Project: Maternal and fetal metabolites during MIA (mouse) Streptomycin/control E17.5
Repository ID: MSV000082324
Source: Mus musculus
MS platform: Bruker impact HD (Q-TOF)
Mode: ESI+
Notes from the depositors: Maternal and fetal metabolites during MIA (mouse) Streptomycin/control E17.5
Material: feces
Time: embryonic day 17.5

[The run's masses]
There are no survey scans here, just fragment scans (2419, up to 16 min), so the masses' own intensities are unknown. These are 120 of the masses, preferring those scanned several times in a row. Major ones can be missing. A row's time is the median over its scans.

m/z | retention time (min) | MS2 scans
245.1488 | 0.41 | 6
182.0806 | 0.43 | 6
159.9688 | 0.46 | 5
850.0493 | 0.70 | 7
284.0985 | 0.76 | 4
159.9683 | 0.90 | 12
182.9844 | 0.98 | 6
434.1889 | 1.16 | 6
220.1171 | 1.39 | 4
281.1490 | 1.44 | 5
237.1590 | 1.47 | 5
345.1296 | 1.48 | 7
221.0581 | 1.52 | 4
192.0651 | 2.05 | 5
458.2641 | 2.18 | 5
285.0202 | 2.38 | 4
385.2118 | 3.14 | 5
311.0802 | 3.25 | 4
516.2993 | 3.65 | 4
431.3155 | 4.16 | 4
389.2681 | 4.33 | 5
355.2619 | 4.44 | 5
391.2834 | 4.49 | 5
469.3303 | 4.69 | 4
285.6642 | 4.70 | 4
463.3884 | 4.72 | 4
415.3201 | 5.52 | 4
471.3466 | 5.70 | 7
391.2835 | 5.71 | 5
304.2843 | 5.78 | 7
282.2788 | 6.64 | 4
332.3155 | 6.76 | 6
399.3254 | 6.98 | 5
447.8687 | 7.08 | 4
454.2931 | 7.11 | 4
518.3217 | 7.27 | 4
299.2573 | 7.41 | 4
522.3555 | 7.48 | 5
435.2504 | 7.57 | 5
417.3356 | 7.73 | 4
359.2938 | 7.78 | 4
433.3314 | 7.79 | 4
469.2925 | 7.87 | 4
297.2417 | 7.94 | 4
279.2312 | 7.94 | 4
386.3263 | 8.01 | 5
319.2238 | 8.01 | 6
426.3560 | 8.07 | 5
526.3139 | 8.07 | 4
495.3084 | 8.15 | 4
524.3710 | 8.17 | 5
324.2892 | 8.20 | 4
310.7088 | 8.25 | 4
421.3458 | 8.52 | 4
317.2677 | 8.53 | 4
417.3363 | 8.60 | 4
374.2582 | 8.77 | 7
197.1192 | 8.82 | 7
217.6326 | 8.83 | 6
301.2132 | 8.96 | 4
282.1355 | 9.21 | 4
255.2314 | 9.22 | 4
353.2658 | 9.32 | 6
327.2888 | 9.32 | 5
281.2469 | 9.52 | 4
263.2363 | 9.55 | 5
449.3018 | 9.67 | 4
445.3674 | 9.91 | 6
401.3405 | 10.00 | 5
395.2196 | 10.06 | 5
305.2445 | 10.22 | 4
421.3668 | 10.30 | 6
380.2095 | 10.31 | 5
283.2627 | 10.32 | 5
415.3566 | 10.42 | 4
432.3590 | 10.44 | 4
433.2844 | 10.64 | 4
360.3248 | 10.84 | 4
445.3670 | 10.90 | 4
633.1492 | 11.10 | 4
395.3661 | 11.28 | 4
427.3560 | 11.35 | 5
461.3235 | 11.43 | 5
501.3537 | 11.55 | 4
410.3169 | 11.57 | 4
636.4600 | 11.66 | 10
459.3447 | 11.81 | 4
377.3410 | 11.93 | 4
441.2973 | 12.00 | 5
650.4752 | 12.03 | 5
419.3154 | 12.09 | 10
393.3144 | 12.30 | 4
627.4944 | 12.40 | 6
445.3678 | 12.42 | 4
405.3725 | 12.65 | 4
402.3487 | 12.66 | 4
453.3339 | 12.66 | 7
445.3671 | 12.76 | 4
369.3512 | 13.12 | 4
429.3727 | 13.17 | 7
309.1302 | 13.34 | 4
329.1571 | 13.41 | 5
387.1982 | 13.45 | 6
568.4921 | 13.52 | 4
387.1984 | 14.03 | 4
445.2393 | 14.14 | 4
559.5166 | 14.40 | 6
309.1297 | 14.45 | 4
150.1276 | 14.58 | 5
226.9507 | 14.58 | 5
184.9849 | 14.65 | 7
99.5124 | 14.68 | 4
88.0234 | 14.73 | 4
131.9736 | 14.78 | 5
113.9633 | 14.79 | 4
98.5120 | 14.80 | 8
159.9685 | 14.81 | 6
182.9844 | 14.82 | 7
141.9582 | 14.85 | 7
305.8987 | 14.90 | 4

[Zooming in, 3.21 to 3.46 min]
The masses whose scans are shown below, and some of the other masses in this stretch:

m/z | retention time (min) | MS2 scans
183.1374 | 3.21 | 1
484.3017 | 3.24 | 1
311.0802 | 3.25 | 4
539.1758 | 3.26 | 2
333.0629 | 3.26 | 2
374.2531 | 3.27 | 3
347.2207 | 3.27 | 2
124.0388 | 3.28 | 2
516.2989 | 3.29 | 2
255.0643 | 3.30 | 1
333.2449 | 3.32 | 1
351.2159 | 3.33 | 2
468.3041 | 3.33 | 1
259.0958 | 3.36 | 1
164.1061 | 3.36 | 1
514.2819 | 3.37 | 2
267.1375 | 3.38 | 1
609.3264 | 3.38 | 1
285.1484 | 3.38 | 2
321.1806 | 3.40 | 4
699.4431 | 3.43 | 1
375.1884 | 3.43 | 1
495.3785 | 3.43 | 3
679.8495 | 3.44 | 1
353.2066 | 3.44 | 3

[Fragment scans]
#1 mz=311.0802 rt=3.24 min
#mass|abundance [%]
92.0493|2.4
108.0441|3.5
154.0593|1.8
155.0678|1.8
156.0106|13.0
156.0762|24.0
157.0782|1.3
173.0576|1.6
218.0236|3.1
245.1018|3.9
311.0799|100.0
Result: Putatively Sulfadimethoxine (C12H14N4O4S, [M+H]+): c1(NS(=O)(=O)c2ccc(N)cc2)cc(OC)nc(OC)n1 The spectrum does not separate it from Sulfadoxine (COc1ncnc(NS(=O)(=O)c2ccc(N)cc2)c1OC). Compound class: Benzene and substituted derivatives.
Assigned peaks: m/z 311.0799 C12H15N4O4S+ precursor; m/z 245.1018 C12H13N4O2+; m/z 156.0762 C6H10N3O2+; m/z 156.0106 C6H6NO2S+; m/z 108.0441 C6H6NO+; m/z 92.0493 C6H6N+

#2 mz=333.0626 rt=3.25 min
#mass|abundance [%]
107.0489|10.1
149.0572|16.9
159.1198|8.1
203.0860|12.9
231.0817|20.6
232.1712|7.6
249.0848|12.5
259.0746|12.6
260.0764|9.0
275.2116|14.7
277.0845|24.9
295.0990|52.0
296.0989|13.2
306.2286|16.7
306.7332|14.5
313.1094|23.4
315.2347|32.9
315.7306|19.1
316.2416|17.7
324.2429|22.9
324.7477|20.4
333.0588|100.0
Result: Appears at about the same time as scan 1, and together they fit one molecule, C12H14N4O4S, as [M+H]+ there and [M+Na]+ here. From this scan alone: Low-mass fragments fit 107.0489 C7H7O+.

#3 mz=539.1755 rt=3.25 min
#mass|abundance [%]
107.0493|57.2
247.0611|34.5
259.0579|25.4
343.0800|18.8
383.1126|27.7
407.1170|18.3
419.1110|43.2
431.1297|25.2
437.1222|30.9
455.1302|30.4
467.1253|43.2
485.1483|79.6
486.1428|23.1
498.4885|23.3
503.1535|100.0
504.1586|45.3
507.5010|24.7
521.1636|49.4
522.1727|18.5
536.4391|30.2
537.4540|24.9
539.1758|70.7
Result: Losses from the precursor: H2O to 521.1636, 2 H2O to 503.1535. Low-mass fragments fit 107.0493 C7H7O+.

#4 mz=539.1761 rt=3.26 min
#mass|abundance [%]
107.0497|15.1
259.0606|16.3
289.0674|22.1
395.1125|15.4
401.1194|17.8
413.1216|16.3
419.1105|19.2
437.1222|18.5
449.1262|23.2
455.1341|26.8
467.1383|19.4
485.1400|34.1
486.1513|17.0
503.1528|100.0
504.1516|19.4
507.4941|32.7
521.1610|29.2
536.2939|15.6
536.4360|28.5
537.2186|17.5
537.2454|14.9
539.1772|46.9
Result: Best ion formula, uncertain: C25H31O13+. A better scan would help confirm this.

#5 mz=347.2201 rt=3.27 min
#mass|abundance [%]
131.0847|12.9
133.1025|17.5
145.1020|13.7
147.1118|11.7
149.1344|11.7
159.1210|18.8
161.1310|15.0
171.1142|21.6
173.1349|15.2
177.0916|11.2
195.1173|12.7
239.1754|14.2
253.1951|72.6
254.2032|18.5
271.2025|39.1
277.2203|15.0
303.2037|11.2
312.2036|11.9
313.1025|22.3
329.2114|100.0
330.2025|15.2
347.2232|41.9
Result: Best ion formula, uncertain: C21H31O4+.

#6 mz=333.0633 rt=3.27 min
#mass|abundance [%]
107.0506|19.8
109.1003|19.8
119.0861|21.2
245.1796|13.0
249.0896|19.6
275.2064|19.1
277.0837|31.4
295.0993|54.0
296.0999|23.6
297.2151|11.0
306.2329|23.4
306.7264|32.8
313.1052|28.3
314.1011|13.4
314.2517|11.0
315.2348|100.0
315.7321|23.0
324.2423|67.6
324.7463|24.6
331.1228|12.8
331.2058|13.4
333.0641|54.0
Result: Comes out with scan 1, and together they fit one molecule, C12H14N4O4S, as [M+H]+ there and [M+Na]+ here. Going by this scan only: Low-mass fragments fit 109.1003 C8H13+.

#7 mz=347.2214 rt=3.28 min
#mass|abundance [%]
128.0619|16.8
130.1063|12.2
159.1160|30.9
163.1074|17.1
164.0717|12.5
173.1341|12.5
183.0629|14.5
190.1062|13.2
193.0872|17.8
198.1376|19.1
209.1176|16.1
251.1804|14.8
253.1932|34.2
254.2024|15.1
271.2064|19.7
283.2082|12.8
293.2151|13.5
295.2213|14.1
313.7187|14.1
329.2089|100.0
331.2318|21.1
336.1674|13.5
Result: Low-mass fragments fit 159.1160 C12H15+.

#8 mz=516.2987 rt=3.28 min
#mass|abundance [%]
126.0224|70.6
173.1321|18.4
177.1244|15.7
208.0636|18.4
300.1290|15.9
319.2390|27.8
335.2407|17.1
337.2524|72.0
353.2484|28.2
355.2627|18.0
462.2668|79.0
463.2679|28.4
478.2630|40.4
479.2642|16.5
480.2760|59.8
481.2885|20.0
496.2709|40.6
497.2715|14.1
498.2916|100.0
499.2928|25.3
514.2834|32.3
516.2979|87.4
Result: C26H46NO7S+; most likely C26H45NO7S as [M+H]+. No structure assigned.

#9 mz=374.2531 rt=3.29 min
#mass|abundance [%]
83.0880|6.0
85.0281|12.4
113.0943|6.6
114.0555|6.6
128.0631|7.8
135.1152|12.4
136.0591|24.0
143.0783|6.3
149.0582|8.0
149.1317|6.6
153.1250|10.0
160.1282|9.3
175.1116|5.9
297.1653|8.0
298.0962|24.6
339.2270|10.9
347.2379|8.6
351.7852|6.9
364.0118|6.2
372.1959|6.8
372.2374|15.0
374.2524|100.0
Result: Low-mass fragments fit 149.1317 C11H17+, 85.0281 C4H5O2+.

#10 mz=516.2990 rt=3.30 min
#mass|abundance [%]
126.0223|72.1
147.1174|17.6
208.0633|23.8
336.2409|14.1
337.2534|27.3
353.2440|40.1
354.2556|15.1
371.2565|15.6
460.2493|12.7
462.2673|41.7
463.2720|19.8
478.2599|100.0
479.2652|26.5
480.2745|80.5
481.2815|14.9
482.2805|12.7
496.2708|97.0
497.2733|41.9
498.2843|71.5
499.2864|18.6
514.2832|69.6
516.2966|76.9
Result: Composition C26H46NO7S+; not identified further.

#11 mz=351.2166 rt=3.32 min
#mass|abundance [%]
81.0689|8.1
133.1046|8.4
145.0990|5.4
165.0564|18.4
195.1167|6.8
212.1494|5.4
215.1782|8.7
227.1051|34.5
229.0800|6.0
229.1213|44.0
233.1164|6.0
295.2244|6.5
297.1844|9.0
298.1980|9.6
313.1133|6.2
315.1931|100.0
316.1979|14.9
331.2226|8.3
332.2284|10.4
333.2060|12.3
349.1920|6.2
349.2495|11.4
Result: C20H31O5+; most likely C20H30O5 as [M+H]+. No structure assigned. Much of the strong signal is not assigned to this ion.

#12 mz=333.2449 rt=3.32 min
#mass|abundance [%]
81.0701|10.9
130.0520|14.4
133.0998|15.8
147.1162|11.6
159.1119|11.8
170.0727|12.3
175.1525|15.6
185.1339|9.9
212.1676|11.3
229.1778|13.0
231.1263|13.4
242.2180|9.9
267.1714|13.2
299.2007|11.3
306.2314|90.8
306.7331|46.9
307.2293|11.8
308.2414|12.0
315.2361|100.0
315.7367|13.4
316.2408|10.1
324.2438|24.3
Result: Low-mass fragments fit 81.0701 C6H9+.

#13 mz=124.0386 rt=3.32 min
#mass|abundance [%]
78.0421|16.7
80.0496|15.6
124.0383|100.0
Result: Best ion formula, uncertain: C6H6NO2+. A better scan would help confirm this.

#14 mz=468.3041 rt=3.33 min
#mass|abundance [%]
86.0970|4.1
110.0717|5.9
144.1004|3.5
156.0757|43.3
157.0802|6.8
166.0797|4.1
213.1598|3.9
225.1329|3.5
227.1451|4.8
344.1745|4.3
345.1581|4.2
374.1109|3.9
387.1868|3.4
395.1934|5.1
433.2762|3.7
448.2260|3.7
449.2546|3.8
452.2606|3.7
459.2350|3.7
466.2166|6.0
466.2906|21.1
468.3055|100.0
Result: Low-mass fragments fit 156.0757 C6H10N3O2+.

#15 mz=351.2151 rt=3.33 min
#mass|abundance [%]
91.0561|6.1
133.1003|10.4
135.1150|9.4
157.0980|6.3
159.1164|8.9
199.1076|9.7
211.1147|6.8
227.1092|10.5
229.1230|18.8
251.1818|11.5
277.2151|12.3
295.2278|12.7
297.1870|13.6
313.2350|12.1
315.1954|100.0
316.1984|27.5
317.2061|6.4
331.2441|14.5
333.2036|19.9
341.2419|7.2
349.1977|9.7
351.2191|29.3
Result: Best ion formula, uncertain: C20H31O5+.

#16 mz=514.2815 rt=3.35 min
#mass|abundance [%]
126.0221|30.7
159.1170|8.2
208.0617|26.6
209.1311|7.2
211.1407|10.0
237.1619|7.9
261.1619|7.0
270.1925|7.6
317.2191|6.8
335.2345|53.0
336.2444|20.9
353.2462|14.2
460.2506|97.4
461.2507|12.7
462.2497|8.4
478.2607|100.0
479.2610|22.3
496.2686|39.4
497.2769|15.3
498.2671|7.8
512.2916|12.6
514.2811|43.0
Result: C26H44NO7S+; most likely C26H43NO7S as [M+H]+. No structure assigned. Estimated probability 0.84. Class: Steroids and steroid derivatives.
Ranked candidates for C26H43NO7S [M+H]+: 7-oxo-taurodeoxycholate, CC(CCC(=O)NCCS(=O)(=O)O)C1CCC2C3C(=O)CC4CC(O)CCC4(C)C3CC(O)C12C 0.16; something else 0.84
Assigned peaks: m/z 514.2811 C26H44NO7S+ precursor; m/z 478.2607 C26H40NO5S+; m/z 462.2497 C22H40NO7S+; m/z 460.2506 C26H38NO4S+; m/z 353.2462 C24H33O2+; m/z 336.2444 C24H32O+•; m/z 209.1311 C16H17+; m/z 159.1170 C12H15+; m/z 126.0221 C2H8NO3S+

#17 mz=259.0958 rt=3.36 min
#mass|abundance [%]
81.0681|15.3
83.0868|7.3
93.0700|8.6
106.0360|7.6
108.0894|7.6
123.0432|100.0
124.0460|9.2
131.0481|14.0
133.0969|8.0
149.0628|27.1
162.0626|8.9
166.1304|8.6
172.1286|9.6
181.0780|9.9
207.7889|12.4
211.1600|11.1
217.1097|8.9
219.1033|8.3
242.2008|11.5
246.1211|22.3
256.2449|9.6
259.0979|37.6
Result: Best ion formula, uncertain: C15H15O4+. Estimated probability 0.84.
Assigned peaks: m/z 259.0979 C15H15O4+ precursor; m/z 131.0481 C9H7O+; m/z 123.0432 C7H7O2+; m/z 93.0700 C7H9+

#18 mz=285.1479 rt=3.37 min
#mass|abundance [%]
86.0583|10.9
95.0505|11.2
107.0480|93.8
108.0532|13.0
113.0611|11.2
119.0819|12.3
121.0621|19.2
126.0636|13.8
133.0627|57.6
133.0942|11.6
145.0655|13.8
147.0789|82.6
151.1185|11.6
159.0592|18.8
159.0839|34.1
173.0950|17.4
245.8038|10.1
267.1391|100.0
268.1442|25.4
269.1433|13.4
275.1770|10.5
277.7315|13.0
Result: Composition C18H21O3+; not identified further. Much of the strong signal is not assigned to this ion.

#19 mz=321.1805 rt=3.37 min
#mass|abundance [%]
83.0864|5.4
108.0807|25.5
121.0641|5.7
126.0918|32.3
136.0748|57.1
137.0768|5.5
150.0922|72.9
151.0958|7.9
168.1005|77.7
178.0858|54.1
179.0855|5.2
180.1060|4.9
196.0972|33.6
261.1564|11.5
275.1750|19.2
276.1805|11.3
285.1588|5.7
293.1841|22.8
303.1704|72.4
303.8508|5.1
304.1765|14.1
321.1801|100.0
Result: C17H25N2O4+; most likely C17H24N2O4 as [M+H]+. No structure assigned. Estimated probability 0.89.
Assigned peaks: m/z 321.1801 C17H25N2O4+ precursor; m/z 303.1704 C17H23N2O3+; m/z 293.1841 C16H25N2O3+; m/z 285.1588 C17H21N2O2+; m/z 275.1750 C16H23N2O2+; m/z 196.0972 C10H14NO3+; m/z 179.0855 C14H11+; m/z 178.0858 C10H12NO2+; m/z 168.1005 C9H14NO2+; m/z 136.0748 C8H10NO+; m/z 126.0918 C7H12NO+; m/z 121.0641 C8H9O+; m/z 108.0807 C7H10N+

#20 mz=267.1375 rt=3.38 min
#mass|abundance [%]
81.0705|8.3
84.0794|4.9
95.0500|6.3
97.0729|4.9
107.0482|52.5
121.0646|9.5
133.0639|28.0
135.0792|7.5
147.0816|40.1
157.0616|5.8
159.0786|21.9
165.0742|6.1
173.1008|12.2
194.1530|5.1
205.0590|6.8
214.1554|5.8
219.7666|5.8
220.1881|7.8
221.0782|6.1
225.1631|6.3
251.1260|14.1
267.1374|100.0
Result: Composition C18H19O2+; not identified further.

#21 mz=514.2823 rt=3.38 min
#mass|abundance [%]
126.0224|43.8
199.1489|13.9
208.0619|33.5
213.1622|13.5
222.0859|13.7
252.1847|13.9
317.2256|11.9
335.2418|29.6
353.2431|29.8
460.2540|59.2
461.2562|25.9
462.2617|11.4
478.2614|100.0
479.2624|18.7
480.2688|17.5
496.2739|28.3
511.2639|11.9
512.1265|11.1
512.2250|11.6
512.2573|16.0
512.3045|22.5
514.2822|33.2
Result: C26H44NO7S+; most likely C26H43NO7S as [M+H]+. No structure assigned.

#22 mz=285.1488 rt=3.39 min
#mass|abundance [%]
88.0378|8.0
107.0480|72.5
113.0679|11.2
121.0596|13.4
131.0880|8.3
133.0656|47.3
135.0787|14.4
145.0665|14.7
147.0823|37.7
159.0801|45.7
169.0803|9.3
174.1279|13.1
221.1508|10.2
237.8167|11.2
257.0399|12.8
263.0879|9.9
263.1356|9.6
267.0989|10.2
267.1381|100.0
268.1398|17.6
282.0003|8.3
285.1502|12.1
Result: Composition C18H21O3+; not identified further. Estimated probability 0.99.
Assigned peaks: m/z 285.1502 C18H21O3+ precursor; m/z 267.1381 C18H19O2+; m/z 159.0801 C11H11O+; m/z 107.0480 C7H7O+

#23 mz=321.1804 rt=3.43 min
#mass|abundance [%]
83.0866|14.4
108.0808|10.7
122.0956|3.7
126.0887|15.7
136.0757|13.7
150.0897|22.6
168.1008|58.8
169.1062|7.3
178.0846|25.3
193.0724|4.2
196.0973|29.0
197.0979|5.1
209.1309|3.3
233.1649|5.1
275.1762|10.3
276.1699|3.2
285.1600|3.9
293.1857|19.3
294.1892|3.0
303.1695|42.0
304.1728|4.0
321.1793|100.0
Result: C17H25N2O4+; most likely C17H24N2O4 as [M+H]+. No structure assigned. Estimated probability 0.89.
Assigned peaks: m/z 321.1793 C17H25N2O4+ precursor; m/z 303.1695 C17H23N2O3+; m/z 293.1857 C16H25N2O3+; m/z 285.1600 C17H21N2O2+; m/z 233.1649 C14H21N2O+; m/z 168.1008 C9H14NO2+; m/z 136.0757 C8H10NO+; m/z 122.0956 C8H12N+; m/z 108.0808 C7H10N+

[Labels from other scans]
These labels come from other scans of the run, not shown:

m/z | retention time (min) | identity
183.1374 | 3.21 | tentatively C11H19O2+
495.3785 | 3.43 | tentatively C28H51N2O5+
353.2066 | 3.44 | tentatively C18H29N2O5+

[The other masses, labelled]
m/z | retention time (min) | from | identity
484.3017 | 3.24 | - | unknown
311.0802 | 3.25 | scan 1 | putatively Sulfadimethoxine or an isomer, C12H14N4O4S [M+H]+, often an added standard
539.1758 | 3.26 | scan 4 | tentatively C25H31O13+
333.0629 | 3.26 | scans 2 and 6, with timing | probably [M+Na]+ of the molecule that gives 311.0802 (putatively Sulfadimethoxine or an isomer), often an added standard
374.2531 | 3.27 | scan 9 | unknown
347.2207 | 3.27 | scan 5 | tentatively C21H31O4+
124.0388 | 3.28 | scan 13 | tentatively C6H6NO2+
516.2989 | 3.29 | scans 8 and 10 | probably C26H45NO7S [M+H]+
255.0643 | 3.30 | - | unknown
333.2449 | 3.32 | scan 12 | unknown
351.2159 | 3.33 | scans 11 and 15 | probably C20H30O5 [M+H]+ (the spectrum may be mixed)
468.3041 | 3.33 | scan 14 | unknown
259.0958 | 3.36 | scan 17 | tentatively C15H15O4+
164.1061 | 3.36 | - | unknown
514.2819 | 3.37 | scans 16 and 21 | probably C26H43NO7S [M+H]+
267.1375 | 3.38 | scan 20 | probably C18H19O2+
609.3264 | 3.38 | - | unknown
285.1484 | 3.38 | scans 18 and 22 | probably C18H21O3+ (the spectrum may be mixed)
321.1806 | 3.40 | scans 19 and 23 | probably C17H24N2O4 [M+H]+
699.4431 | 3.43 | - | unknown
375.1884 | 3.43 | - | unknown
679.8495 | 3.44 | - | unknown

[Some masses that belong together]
- At 3.25 min, 2 masses probably come from one molecule, putatively Sulfadimethoxine or an isomer (C12H14N4O4S), often an added standard: 311.0802 [M+H]+ and 333.0629 [M+Na]+.